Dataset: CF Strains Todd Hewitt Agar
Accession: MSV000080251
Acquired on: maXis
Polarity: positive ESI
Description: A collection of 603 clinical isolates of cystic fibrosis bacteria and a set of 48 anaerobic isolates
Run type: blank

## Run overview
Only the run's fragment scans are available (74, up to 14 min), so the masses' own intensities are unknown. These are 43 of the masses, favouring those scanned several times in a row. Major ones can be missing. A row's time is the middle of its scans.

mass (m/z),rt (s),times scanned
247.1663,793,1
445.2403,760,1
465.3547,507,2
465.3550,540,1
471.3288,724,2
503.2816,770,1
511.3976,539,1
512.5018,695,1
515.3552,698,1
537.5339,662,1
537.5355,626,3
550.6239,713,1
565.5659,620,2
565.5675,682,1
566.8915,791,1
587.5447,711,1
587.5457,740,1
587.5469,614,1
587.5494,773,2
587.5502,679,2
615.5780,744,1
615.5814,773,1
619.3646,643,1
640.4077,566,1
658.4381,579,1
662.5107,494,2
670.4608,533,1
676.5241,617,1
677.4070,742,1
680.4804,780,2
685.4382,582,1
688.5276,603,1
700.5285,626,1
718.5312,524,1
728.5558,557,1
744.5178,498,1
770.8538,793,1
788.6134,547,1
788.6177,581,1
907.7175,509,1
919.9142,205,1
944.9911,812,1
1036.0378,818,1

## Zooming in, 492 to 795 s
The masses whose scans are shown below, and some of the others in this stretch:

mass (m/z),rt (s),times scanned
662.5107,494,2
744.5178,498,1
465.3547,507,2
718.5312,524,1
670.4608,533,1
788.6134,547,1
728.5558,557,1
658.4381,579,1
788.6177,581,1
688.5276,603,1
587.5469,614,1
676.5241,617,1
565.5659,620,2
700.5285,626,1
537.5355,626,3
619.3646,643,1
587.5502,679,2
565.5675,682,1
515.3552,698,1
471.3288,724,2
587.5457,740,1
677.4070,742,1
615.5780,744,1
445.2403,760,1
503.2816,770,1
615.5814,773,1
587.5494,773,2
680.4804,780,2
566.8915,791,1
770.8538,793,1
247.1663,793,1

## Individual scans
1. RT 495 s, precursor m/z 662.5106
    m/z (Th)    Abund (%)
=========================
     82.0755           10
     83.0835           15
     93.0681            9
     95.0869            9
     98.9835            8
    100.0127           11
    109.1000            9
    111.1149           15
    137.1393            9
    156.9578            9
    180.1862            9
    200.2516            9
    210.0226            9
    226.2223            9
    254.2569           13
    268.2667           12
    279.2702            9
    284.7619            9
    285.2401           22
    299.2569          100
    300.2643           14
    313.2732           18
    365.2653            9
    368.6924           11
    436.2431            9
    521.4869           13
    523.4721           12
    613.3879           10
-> Ion formula probably C36H73NO7P+.
Peak formulas, by exact mass: 523.4721 C33H63O4+; 436.2431 C20H39NO7P+; 313.2732 C19H37O3+; 299.2569 C18H35O3+; 285.2401 C17H33O3+; 109.1000 C8H13+; 98.9835 H4O4P+

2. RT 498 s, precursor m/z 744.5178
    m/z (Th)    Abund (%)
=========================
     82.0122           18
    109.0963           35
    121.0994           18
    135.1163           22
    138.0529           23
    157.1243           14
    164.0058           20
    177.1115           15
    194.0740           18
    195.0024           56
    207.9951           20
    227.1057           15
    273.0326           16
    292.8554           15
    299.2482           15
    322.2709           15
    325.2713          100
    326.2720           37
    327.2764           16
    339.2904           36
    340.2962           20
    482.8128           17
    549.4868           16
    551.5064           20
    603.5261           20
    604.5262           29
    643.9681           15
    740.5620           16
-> A weak lead: PS O-34:3, C40H74NO9P, [M+H]+.
Peak formulas, by exact mass: 604.5262 C38H70NO4+; 549.4868 C35H65O4+; 325.2713 C20H37O3+; 322.2709 C20H36NO2+; 227.1057 C15H15O2+; 135.1163 C10H15+; 121.0994 C9H13+

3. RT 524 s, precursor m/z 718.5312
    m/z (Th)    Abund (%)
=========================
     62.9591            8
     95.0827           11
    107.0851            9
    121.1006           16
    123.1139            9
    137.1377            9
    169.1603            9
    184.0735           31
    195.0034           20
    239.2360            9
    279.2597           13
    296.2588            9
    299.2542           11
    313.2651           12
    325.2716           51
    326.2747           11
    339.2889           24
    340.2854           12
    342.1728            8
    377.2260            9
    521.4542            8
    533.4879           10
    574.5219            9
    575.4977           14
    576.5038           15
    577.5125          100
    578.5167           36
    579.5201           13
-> Ion formula probably C39H77NO8P+. This scan alone may not settle the call.
Peak formulas, by exact mass: 533.4879 C35H65O3+; 521.4542 C33H61O4+; 340.2854 C20H38NO3+; 339.2889 C21H39O3+; 325.2716 C20H37O3+; 296.2588 C18H34NO2+; 239.2360 C16H31O+; 195.0034 C5H8O6P+; 121.1006 C9H13+; 107.0851 C8H11+

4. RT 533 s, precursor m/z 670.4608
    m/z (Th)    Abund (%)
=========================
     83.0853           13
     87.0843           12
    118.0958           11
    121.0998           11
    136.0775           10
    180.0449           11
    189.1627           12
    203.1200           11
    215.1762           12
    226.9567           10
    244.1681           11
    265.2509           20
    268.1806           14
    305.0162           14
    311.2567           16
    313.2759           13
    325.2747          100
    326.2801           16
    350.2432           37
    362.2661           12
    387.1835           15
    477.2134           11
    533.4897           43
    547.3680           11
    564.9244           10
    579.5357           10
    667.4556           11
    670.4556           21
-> Low-mass fragments fit 118.0958 C4H12N3O+, 83.0853 C6H11+. Formula: undetermined. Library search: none.

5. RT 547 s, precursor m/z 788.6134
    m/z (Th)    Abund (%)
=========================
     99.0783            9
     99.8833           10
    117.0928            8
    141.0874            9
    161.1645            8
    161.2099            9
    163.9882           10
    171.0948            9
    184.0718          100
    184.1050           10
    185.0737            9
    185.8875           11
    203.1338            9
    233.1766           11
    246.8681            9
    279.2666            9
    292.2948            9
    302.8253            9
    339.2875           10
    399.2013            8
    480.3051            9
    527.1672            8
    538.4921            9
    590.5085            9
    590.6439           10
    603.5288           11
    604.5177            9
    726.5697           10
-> PC 36:1, C44H86NO8P, [M+H]+; phosphatidylcholine by its class-specific fragments. Only the total of carbons and double bonds is known.
Peak formulas, by exact mass: 603.5288 C39H71O4+; 480.3051 C23H47NO7P+; 339.2875 C21H39O3+; 279.2666 C19H35O+; 184.0718 C5H15NO4P+

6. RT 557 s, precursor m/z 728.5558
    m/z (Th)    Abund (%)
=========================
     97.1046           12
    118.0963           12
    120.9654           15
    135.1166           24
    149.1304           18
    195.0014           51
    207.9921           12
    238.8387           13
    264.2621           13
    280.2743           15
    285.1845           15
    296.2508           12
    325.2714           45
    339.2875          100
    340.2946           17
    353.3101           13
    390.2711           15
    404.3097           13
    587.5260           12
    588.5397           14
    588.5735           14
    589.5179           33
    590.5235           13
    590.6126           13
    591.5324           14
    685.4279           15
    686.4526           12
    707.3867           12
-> Ion formula probably C41H79NO7P+.
Peak formulas, by exact mass: 591.5324 C38H71O4+; 589.5179 C38H69O4+; 339.2875 C21H39O3+; 325.2714 C20H37O3+; 285.1845 C19H25O2+; 135.1166 C10H15+

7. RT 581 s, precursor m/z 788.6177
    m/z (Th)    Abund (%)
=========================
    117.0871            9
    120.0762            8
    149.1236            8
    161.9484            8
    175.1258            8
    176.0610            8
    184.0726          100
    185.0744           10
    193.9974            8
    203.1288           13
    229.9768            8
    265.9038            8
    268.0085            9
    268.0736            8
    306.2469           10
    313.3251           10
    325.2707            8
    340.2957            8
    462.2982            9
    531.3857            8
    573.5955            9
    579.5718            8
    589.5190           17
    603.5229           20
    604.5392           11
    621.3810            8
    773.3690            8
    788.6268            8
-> Fragments are those of a phosphatidylcholine. Mass fits PC 36:1, C44H86NO8P, as [M+H]+.
Peak formulas, by exact mass: 589.5190 C38H69O4+; 573.5955 C40H77O+; 462.2982 C23H45NO6P+; 325.2707 C20H37O3+; 203.1288 C10H19O4+; 184.0726 C5H15NO4P+

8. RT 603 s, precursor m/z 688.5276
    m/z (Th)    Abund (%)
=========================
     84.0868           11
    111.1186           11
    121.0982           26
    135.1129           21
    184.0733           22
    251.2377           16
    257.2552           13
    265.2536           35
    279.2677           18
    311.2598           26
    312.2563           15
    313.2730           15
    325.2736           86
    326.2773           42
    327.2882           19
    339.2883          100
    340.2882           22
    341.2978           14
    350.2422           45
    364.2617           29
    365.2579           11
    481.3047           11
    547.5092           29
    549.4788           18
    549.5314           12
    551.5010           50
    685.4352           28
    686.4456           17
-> Composition C38H75NO7P+; not identified further. Class: Glycerophospholipids.
Peak formulas, by exact mass: 551.5010 C35H67O4+; 547.5092 C36H67O3+; 350.2422 C17H37NO4P+; 339.2883 C21H39O3+; 327.2882 C20H39O3+; 325.2736 C20H37O3+; 313.2730 C19H37O3+; 279.2677 C19H35O+; 265.2536 C18H33O+; 251.2377 C17H31O+; 184.0733 C5H15NO4P+

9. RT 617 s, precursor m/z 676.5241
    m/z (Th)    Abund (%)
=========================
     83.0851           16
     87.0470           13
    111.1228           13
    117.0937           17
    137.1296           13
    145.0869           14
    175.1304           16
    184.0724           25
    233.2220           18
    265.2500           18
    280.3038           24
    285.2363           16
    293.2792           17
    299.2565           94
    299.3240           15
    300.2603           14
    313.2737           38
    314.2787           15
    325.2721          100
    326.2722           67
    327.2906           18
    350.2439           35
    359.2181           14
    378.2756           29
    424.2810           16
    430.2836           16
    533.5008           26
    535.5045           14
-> Losses from the precursor: C2H8NO4P to 535.5045. Low-mass fragments fit 83.0851 C6H11+. Candidate ion formulas, none certain: C39H70N3O6+, score 0.14. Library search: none.

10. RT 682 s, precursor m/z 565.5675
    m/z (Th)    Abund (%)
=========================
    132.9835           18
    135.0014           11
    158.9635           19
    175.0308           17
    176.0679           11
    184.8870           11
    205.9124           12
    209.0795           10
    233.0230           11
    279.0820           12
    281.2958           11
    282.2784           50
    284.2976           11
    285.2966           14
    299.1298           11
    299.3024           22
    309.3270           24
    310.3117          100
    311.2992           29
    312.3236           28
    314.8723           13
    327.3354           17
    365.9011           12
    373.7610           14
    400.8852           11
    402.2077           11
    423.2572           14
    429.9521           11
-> Ion formula probably C36H73N2O2+.

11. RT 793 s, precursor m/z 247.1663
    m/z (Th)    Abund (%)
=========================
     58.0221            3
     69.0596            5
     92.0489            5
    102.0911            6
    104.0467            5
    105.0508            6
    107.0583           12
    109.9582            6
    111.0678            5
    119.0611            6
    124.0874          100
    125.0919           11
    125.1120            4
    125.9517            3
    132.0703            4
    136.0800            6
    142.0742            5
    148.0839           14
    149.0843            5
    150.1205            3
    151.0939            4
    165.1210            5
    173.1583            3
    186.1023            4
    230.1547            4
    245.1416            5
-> Ion formula probably C12H19N6+.
Peak formulas, by exact mass: 186.1023 C11H12N3+ (loss of CH7N3); 124.0874 C6H10N3+; 119.0611 C7H7N2+; 92.0489 C6H6N+

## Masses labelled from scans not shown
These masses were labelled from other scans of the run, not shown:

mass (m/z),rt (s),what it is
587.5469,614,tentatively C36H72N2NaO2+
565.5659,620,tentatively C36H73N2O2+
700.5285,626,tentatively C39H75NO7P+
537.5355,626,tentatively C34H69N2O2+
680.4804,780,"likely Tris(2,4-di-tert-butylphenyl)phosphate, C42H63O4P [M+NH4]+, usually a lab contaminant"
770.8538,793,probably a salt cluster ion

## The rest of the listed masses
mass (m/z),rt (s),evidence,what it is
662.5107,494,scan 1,tentatively C36H73NO7P+
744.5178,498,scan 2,"tentatively PS O-34:3, C40H74NO9P [M+H]+"
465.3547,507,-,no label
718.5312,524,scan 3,tentatively C39H77NO8P+
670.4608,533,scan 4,no label
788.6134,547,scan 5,"PC 36:1, C44H86NO8P [M+H]+"
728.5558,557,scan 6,tentatively C41H79NO7P+
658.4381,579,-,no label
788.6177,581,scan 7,"PC 36:1, C44H86NO8P [M+H]+"
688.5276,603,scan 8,C38H75NO7P+
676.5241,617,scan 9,no label
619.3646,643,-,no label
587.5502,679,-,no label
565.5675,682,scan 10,tentatively C36H73N2O2+
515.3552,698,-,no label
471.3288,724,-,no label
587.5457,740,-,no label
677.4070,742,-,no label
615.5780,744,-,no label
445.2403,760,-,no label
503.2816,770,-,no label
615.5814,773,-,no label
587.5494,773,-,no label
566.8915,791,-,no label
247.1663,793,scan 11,tentatively C12H19N6+